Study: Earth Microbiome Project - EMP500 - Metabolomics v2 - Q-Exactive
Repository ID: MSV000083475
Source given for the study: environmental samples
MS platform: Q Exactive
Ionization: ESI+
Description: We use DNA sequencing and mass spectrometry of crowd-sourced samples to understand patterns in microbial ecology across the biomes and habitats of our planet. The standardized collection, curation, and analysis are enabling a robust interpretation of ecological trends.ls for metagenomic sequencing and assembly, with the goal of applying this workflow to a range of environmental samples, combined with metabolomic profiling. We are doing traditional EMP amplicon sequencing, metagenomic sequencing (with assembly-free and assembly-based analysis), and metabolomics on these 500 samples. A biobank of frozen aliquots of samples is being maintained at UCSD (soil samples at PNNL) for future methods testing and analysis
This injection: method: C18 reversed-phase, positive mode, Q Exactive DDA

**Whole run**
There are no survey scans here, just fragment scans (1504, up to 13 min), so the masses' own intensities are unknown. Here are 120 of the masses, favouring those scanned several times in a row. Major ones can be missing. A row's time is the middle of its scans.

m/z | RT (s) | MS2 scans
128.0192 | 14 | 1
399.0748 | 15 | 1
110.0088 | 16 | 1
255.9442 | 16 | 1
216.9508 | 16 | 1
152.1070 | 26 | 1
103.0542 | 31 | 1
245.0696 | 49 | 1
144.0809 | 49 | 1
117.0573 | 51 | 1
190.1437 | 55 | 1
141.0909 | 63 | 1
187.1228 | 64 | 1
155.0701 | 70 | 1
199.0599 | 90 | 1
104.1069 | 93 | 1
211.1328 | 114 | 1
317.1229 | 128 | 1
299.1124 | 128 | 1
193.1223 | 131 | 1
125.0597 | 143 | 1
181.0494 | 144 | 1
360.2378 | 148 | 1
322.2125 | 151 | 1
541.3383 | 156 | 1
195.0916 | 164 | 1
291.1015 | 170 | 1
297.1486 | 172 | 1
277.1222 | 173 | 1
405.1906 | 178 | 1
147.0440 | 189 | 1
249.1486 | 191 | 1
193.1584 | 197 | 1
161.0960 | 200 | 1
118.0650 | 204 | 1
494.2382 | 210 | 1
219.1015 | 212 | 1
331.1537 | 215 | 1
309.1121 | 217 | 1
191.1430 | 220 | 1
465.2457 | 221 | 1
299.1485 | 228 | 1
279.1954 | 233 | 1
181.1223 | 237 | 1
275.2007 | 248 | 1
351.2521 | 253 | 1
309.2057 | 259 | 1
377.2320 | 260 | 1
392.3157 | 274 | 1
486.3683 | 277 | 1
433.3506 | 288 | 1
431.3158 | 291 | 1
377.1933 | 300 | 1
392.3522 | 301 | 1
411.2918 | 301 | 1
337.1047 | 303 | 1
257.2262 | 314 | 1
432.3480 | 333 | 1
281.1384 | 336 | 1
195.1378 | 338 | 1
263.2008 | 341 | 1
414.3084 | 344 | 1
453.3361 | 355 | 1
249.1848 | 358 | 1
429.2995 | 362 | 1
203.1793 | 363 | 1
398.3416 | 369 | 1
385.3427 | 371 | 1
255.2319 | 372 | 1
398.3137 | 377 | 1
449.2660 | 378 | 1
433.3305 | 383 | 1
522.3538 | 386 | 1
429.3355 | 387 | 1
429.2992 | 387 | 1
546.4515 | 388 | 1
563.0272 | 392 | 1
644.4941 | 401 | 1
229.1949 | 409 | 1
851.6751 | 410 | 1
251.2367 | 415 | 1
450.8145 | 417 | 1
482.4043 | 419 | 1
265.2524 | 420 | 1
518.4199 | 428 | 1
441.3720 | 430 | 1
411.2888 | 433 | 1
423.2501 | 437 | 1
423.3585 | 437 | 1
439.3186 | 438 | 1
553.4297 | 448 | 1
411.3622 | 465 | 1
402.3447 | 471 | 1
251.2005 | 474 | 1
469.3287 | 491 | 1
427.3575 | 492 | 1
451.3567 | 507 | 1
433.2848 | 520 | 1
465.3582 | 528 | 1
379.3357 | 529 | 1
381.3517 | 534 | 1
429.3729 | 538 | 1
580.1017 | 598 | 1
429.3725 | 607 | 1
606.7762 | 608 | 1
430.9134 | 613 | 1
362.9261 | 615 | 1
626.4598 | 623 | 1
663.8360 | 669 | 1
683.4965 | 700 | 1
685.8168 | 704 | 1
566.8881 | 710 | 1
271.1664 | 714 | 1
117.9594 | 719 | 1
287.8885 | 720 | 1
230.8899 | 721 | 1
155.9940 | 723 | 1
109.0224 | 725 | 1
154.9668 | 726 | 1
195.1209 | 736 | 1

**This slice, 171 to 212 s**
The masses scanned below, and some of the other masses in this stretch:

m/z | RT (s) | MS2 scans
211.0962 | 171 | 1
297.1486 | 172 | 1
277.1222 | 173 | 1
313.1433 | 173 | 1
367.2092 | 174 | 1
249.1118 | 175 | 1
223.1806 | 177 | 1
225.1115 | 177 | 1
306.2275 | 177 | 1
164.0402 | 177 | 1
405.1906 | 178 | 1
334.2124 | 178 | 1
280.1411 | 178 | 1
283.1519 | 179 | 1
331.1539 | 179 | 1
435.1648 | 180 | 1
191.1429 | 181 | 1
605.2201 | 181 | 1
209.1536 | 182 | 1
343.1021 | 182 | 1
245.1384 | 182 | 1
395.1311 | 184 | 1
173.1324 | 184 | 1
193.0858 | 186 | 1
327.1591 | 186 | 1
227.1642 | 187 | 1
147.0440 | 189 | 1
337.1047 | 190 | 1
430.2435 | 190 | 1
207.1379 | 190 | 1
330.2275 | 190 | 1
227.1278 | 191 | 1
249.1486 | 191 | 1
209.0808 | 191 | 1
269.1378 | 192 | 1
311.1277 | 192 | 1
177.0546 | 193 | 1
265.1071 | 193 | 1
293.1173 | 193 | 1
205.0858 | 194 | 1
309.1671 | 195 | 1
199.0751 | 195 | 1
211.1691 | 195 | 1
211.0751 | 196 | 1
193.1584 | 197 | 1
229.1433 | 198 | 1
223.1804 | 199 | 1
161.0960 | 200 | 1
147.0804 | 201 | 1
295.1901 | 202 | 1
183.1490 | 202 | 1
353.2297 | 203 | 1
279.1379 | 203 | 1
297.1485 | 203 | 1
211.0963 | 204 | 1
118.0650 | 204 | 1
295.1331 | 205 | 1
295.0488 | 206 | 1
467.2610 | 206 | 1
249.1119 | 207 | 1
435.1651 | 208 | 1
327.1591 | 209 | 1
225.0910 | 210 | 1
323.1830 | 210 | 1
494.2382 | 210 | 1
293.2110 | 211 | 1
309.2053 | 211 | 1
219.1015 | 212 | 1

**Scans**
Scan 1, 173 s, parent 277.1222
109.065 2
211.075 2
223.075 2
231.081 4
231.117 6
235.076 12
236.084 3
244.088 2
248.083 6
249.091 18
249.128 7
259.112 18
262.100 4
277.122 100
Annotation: Composition C19H17O2+; not identified further.
Peak formulas, by exact mass:
- m/z 109.065 C7H9O+
- m/z 211.075 C14H11O2+ (C5H6 lost)
- m/z 223.075 C15H11O2+ (C4H6 lost)
- m/z 231.081 C17H11O+ (C2H6O lost)
- m/z 231.117 C18H15+ (CH2O2 lost)
- m/z 235.076 C16H11O2+ (C3H6 lost)
- m/z 236.084 C16H12O2+•
- m/z 244.088 C18H12O+•
- m/z 248.083 C17H12O2+•
- m/z 249.091 C17H13O2+ (C2H4 lost)
- m/z 249.128 C18H17O+ (CO lost)
- m/z 259.112 C19H15O+ (H2O lost)
- m/z 262.100 C18H14O2+•
- m/z 277.122 C19H17O2+ (precursor)

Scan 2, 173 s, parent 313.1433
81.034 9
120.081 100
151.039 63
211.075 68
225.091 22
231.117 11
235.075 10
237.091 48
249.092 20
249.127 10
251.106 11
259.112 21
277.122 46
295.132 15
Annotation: Reads as metal adduct ion.

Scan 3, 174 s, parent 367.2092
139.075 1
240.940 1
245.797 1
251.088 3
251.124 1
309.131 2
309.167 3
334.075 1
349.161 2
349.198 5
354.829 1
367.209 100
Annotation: Ion formula probably C18H32NaO6+.
Peak formulas, by exact mass:
- m/z 139.075 C8H11O2+
- m/z 251.088 C11H16NaO5+
- m/z 309.131 C14H22NaO6+ (C4H10 lost)
- m/z 309.167 C15H26NaO5+ (C3H6O lost)
- m/z 349.198 C18H30NaO5+ (H2O lost)
- m/z 367.209 C18H32NaO6+ (precursor)

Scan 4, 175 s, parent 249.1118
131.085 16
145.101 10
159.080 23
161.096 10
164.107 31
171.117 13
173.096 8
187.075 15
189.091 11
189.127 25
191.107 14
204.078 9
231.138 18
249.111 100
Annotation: Composition C14H17O4+; not identified further.
Peak formulas, by exact mass:
- m/z 131.085 C10H11+
- m/z 145.101 C11H13+
- m/z 159.080 C11H11O+ (C3H6O3 lost)
- m/z 161.096 C11H13O+ (C3H4O3 lost)
- m/z 171.117 C13H15+ (CH2O4 lost)
- m/z 173.096 C12H13O+ (C2H4O3 lost)
- m/z 187.075 C12H11O2+ (C2H6O2 lost)
- m/z 189.091 C12H13O2+ (C2H4O2 lost)
- m/z 191.107 C12H15O2+ (C2H2O2 lost)
- m/z 204.078 C12H12O3+•
- m/z 249.111 C14H17O4+ (precursor)

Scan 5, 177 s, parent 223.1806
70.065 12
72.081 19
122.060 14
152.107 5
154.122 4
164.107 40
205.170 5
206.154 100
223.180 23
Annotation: Likely formula C13H22N2O ([M+H]+, ion C13H23N2O+).
Peak formulas, by exact mass:
- m/z 70.065 C4H8N+
- m/z 72.081 C4H10N+
- m/z 122.060 C7H8NO+
- m/z 152.107 C9H14NO+ (C4H9N lost)
- m/z 154.122 C9H16NO+ (C4H7N lost)
- m/z 164.107 C10H14NO+ (C3H9N lost)
- m/z 205.170 C13H21N2+ (H2O lost)
- m/z 206.154 C13H20NO+ (NH3 lost)
- m/z 223.180 C13H23N2O+ (precursor)

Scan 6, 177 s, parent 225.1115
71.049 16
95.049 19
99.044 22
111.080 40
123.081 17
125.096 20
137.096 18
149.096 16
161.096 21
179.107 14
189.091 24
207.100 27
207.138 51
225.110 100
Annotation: Neutral losses: H2O to 207.100, 2 H2O to 189.091, CH2O2 to 179.107, CH2O2 + H2O to 161.096. Small ions: 149.096 C10H13O+, 137.096 C9H13O+, 125.096 C8H13O+, 123.081 C8H11O+, 111.080 C7H11O+, 99.044 C5H7O2+, 95.049 C6H7O+, 71.049 C4H7O+.

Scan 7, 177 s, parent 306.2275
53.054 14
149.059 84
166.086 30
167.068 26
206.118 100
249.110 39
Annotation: Ion formula probably C15H32NO5+. Another ion of the same compound would help confirm this.

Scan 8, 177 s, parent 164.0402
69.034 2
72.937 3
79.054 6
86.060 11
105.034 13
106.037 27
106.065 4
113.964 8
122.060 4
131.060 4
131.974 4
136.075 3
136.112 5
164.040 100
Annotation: Small ions: 131.060 C8H7N2+.

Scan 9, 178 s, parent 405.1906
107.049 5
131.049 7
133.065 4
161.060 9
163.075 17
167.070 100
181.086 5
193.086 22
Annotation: Composition C22H29O7+; not identified further.
Peak formulas, by exact mass:
- m/z 107.049 C7H7O+
- m/z 131.049 C9H7O+
- m/z 133.065 C9H9O+
- m/z 161.060 C10H9O2+
- m/z 163.075 C10H11O2+
- m/z 167.070 C9H11O3+
- m/z 181.086 C10H13O3+
- m/z 193.086 C11H13O3+

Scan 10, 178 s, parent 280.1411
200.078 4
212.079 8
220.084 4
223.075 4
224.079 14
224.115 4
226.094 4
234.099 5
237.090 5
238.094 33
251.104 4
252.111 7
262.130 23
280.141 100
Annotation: Ion formula probably C19H19O2+. The selected precursor is its M+1 isotope peak.

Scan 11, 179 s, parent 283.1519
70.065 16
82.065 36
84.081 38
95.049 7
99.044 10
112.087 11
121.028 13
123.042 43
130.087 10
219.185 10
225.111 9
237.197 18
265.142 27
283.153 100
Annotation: Neutral losses: H2O to 265.142. Small ions: 130.087 C6H12NO2+, 112.087 C5H10N3+, 99.044 C5H7O2+, 84.081 C5H10N+, 82.065 C5H8N+, 70.065 C4H8N+. Commonly read as 84.081 (lysine or pipecolate immonium), 70.065 (proline immonium), though other structures fit.

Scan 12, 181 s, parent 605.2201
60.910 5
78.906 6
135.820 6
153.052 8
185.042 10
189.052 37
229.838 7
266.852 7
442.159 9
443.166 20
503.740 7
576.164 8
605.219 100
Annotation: Tentatively Tortoside B (Manglieside E), COc1cc(C2OCC(Cc3cc(OC)c(OC4OC(CO)C(O)C(O)C4O)c(OC)c3)C2CO)cc(OC)c1O or a related isomer (C28H38O13, [M+Na]+).
Possible structures for C28H38O13 [M+Na]+ (probability):
- Tortoside B (Manglieside E), COc1cc(C2OCC(Cc3cc(OC)c(OC4OC(CO)C(O)C(O)C4O)c(OC)c3)C2CO)cc(OC)c1O (0.18)
- 5,5'-Dimethoxylariciresinol 4-O-glucoside, COc1cc(CC2COC(c3cc(OC)c(OC4OC(CO)C(O)C(O)C4O)c(OC)c3)C2CO)cc(OC)c1O (0.18)
- COc1cc(C2CC(CO)C(Cc3cc(OC)c(OC4OC(CO)C(O)C(O)C4O)c(OC)c3)O2)cc(OC)c1O (0.05)
- none of these (0.59)
Peak formulas, by exact mass:
- m/z 153.052 C6H10NaO3+
- m/z 185.042 C6H10NaO5+
- m/z 189.052 C9H10NaO3+
- m/z 442.159 C22H27NaO8+•
- m/z 443.166 C22H28NaO8+
- m/z 605.219 C28H38NaO13+ (precursor)

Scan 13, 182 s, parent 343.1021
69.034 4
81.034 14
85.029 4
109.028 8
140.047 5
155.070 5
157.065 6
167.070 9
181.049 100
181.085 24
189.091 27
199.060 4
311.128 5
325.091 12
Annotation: Tentatively COc1cc(C(=O)OCC2OC(O)C(O)C(O)C2O)cc(OC)c1O or a related isomer (C15H20O10, [M+H-H2O]+).
Possible structures for C15H20O10 [M+H-H2O]+ (probability):
- COc1cc(C(=O)OCC2OC(O)C(O)C(O)C2O)cc(OC)c1O (0.32)
- none of these (0.68)
Peak formulas, by exact mass:
- m/z 69.034 C4H5O+
- m/z 81.034 C5H5O+
- m/z 85.029 C4H5O2+
- m/z 109.028 C6H5O2+
- m/z 155.070 C8H11O3+
- m/z 157.065 C11H9O+
- m/z 167.070 C9H11O3+
- m/z 181.049 C9H9O4+
- m/z 181.085 C10H13O3+
- m/z 189.091 C12H13O2+
- m/z 199.060 C9H11O5+
- m/z 325.091 C15H17O8+ (H2O lost)

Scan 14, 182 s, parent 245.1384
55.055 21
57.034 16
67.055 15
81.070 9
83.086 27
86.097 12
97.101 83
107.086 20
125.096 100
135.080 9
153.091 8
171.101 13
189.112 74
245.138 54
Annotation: Neutral losses: C6H10O5 to 83.086. Small ions: 171.101 C9H15O3+, 153.091 C9H13O2+, 125.096 C8H13O+, 107.086 C8H11+, 97.101 C7H13+, 86.097 C5H12N+, 83.086 C6H11+, 81.070 C6H9+, 67.055 C5H7+, 57.034 C3H5O+, 55.055 C4H7+.

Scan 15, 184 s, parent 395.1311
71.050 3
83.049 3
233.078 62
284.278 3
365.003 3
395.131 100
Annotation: Ion formula probably C17H24NaO9+.
Peak formulas, by exact mass:
- m/z 83.049 C5H7O+
- m/z 233.078 C11H14NaO4+
- m/z 395.131 C17H24NaO9+ (precursor)

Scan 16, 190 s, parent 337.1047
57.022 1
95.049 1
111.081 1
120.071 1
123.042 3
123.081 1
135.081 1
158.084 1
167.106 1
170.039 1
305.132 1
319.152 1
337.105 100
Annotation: Ion formula probably C18H18NaO5+. A better scan would help confirm this.
Peak formulas, by exact mass:
- m/z 95.049 C6H7O+
- m/z 111.081 C7H11O+
- m/z 123.042 C5H8NaO2+
- m/z 123.081 C8H11O+
- m/z 135.081 C9H11O+
- m/z 167.106 C10H15O2+
- m/z 337.105 C18H18NaO5+ (precursor)

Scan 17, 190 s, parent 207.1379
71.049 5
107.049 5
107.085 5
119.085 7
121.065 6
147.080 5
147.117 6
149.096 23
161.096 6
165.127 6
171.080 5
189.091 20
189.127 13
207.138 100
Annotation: Likely formula C13H18O2 ([M+H]+, ion C13H19O2+).
Possible structures for C13H18O2 [M+H]+ (probability):
- 4-Oxo-b-ionone, CC(=O)C=CC1=C(C)C(=O)CCC1(C)C (0.07)
- CC1=CCC2(O1)C(C)=CC(=O)CC2(C)C (0.06)
- 3,5,5-trimethyl-4-[(E)-3-oxobut-1-enyl]cyclohex-3-en-1-one, CC(=O)C=CC1=C(C)CC(=O)CC1(C)C (0.05)
- none of these (0.82)
Peak formulas, by exact mass:
- m/z 71.049 C4H7O+
- m/z 107.049 C7H7O+
- m/z 107.085 C8H11+
- m/z 119.085 C9H11+ (C4H8O2 lost)
- m/z 121.065 C8H9O+ (C5H10O lost)
- m/z 147.080 C10H11O+ (C3H8O lost)
- m/z 147.117 C11H15+ (C2H4O2 lost)
- m/z 149.096 C10H13O+ (C3H6O lost)
- m/z 161.096 C11H13O+ (C2H6O lost)
- m/z 165.127 C11H17O+ (C2H2O lost)
- m/z 189.127 C13H17O+ (H2O lost)
- m/z 207.138 C13H19O2+ (precursor)

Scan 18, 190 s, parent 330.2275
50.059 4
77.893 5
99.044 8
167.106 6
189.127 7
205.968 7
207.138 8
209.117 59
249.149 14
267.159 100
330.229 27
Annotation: Composition C17H32NO5+; not identified further. A better scan would help confirm this.
Peak formulas, by exact mass:
- m/z 99.044 C5H7O2+
- m/z 167.106 C10H15O2+
- m/z 249.149 C15H21O3+
- m/z 267.159 C15H23O4+
- m/z 330.229 C17H32NO5+ (precursor)

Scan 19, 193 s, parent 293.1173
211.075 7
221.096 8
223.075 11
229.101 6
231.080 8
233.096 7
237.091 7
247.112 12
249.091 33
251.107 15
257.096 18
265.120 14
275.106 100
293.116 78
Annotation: Composition C19H17O3+; not identified further.
Possible structures for C19H16O3 [M+H]+ (probability):
- O=C1C=CC=Cc2ccc(O)c(c2)-c2cc(ccc2O)CC1 (in silico) (0.13)
- O=C1C=CC=CCc2ccc(O)c(c2)-c2cc(ccc2O)C1 (in silico) (0.04)
- none of these (0.83)
Peak formulas, by exact mass:
- m/z 211.075 C14H11O2+ (C5H6O lost)
- m/z 221.096 C16H13O+ (C3H4O2 lost)
- m/z 223.075 C15H11O2+ (C4H6O lost)
- m/z 229.101 C18H13+ (CH2O2 + H2O lost)
- m/z 231.080 C17H11O+ (C2H6O2 lost)
- m/z 233.096 C17H13O+ (C2H4O2 lost)
- m/z 237.091 C16H13O2+ (C3H4O lost)
- m/z 247.112 C18H15O+ (CH2O2 lost)
- m/z 249.091 C17H13O2+ (C2H4O lost)
- m/z 251.107 C17H15O2+ (C2H2O lost)
- m/z 257.096 C19H13O+ (2 H2O lost)
- m/z 275.106 C19H15O2+ (H2O lost)
- m/z 293.116 C19H17O3+ (precursor)

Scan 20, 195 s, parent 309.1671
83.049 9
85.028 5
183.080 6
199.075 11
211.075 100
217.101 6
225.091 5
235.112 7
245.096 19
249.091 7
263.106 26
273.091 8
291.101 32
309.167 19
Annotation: Ion formula probably C15H26NaO5+. Another ion of the same compound would help confirm this. Much of the strong signal is not assigned to this ion.

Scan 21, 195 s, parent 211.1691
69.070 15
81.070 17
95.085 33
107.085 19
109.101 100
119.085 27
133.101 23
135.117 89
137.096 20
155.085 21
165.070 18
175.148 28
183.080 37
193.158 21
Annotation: Likely formula C13H22O2 ([M+H]+, ion C13H23O2+).
Peak formulas, by exact mass:
- m/z 69.070 C5H9+
- m/z 81.070 C6H9+
- m/z 95.085 C7H11+
- m/z 107.085 C8H11+
- m/z 109.101 C8H13+
- m/z 135.117 C10H15+ (C3H8O2 lost)
- m/z 137.096 C9H13O+ (C4H10O lost)
- m/z 175.148 C13H19+ (2 H2O lost)
- m/z 193.158 C13H21O+ (H2O lost)

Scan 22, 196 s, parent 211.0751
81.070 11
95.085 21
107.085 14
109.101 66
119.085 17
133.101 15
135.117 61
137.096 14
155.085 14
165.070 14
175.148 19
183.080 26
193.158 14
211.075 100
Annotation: Ion formula probably C14H11O2+.

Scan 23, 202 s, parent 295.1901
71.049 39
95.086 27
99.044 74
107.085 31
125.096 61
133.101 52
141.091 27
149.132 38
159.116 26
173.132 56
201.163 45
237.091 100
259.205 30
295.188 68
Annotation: Neutral losses: C6H10O4 to 149.132. Small ions: 173.132 C13H17+, 159.116 C12H15+, 149.132 C11H17+, 141.091 C8H13O2+, 125.096 C8H13O+, 107.085 C8H11+, 99.044 C5H7O2+, 95.086 C7H11+, 71.049 C4H7O+.

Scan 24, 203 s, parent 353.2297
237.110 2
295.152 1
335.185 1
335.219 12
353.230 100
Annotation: Ion formula probably C18H34NaO5+.
Peak formulas, by exact mass:
- m/z 237.110 C11H18NaO4+
- m/z 295.152 C14H24NaO5+ (C4H10 lost)
- m/z 335.219 C18H32NaO4+ (H2O lost)
- m/z 353.230 C18H34NaO5+ (precursor)

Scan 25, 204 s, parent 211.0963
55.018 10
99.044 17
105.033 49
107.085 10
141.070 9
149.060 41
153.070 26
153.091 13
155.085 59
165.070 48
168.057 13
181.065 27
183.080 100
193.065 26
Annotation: Ion formula probably C11H15O4+.

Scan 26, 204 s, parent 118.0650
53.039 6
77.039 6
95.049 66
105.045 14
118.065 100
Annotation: Ion formula probably C8H8N+.

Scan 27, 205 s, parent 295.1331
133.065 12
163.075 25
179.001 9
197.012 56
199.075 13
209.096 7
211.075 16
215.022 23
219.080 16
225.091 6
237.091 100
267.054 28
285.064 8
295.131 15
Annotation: Likely formula C19H18O3 ([M+H]+, ion C19H19O3+).
Possible structures for C19H18O3 [M+H]+ (probability):
- O=C1C=CCCc2ccc(O)c(c2)-c2cc(ccc2O)CC1 (0.14)
- O=C1C=CCCCc2ccc(O)c(c2)-c2cc(ccc2O)C1 (0.08)
- O=C1C=CCc2ccc(O)c(c2)-c2cc(ccc2O)CCC1 (0.03)
- none of these (0.75)
Peak formulas, by exact mass:
- m/z 133.065 C9H9O+
- m/z 163.075 C10H11O2+
- m/z 199.075 C13H11O2+ (C6H8O lost)
- m/z 209.096 C15H13O+ (C4H6O2 lost)
- m/z 211.075 C14H11O2+ (C5H8O lost)
- m/z 219.080 C16H11O+ (C3H8O2 lost)
- m/z 225.091 C15H13O2+ (C4H6O lost)
- m/z 237.091 C16H13O2+ (C3H6O lost)
- m/z 295.131 C19H19O3+ (precursor)

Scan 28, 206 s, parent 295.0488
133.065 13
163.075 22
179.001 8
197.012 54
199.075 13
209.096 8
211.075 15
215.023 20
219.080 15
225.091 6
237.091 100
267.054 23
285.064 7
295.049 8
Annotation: Reads as calcium adduct ion (CaC12H15O6+).

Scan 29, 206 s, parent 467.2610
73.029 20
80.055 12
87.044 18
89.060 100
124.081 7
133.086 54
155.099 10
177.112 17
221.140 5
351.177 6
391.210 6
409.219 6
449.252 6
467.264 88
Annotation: Ion formula probably C23H40NaO8+.
Peak formulas, by exact mass:
- m/z 73.029 C3H5O2+
- m/z 87.044 C4H7O2+
- m/z 89.060 C4H9O2+
- m/z 177.112 C8H17O4+
- m/z 351.177 C17H28NaO6+
- m/z 391.210 C20H32NaO6+ (C3H8O2 lost)
- m/z 409.219 C20H34NaO7+ (C3H6O lost)
- m/z 449.252 C23H38NaO7+ (H2O lost)
- m/z 467.264 C23H40NaO8+ (precursor)

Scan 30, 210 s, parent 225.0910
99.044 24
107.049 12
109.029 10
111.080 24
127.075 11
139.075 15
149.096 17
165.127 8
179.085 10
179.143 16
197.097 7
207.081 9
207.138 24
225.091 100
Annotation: Likely formula C15H12O2 ([M+H]+, ion C15H13O2+).

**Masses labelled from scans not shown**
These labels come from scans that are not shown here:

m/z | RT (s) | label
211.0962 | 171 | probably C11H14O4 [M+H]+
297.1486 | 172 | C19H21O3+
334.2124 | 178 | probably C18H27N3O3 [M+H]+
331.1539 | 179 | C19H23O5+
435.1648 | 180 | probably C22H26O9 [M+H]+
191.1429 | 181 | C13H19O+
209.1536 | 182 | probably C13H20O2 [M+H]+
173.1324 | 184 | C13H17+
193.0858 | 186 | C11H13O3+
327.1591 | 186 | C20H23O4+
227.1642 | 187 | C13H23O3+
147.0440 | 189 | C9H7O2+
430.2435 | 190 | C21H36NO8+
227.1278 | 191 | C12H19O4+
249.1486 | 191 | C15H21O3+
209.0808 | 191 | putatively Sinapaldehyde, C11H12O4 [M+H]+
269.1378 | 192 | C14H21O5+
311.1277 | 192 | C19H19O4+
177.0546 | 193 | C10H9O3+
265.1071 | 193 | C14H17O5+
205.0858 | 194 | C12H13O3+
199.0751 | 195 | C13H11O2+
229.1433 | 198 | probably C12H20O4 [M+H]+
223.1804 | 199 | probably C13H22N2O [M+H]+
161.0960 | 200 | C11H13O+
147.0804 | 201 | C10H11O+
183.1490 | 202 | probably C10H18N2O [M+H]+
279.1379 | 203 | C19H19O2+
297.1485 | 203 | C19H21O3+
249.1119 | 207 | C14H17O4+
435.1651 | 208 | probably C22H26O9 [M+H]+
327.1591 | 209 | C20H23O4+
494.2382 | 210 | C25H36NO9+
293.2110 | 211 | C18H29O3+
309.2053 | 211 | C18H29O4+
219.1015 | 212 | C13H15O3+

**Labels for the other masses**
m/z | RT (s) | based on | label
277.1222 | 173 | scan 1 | C19H17O2+
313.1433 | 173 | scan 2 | probably a metal adduct ion
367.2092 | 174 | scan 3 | tentatively C18H32NaO6+
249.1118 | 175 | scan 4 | C14H17O4+
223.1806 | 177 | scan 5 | probably C13H22N2O [M+H]+
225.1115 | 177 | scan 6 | unknown
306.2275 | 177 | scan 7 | tentatively C15H32NO5+
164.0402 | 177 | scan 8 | unknown
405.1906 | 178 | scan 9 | C22H29O7+
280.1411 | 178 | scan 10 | perhaps an isotope peak of C19H19O2+
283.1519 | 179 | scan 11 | unknown
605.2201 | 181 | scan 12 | tentatively Tortoside B (Manglieside E) or an isomer, C28H38O13 [M+Na]+
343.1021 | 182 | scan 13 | tentatively COc1cc(C(=O)OCC2OC(O)C(O)C(O)C2O)cc(OC)c1O or an isomer, C15H20O10 [M+H-H2O]+
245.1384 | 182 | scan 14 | unknown
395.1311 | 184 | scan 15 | tentatively C17H24NaO9+
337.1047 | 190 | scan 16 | tentatively C18H18NaO5+
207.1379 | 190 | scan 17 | probably C13H18O2 [M+H]+
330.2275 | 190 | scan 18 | probably C17H32NO5+
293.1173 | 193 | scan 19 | C19H17O3+
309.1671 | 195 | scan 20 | tentatively C15H26NaO5+ (the spectrum may be mixed)
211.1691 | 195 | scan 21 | probably C13H22O2 [M+H]+
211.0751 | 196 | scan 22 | tentatively C14H11O2+
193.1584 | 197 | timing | probably [M+H-H2O]+ of the molecule that gives 211.1691 (C13H22O2)
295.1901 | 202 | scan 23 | unknown
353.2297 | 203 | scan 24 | tentatively C18H34NaO5+
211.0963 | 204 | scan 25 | tentatively C11H15O4+
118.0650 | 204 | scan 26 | tentatively C8H8N+
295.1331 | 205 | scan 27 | probably C19H18O3 [M+H]+
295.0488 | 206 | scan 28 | probably a calcium adduct ion
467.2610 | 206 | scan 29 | tentatively C23H40NaO8+
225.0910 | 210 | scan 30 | probably C15H12O2 [M+H]+
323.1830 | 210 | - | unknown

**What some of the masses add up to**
- At 195 s, 2 masses probably come from one molecule, C13H22O2: 211.1691 [M+H]+ and 193.1584 [M+H-H2O]+.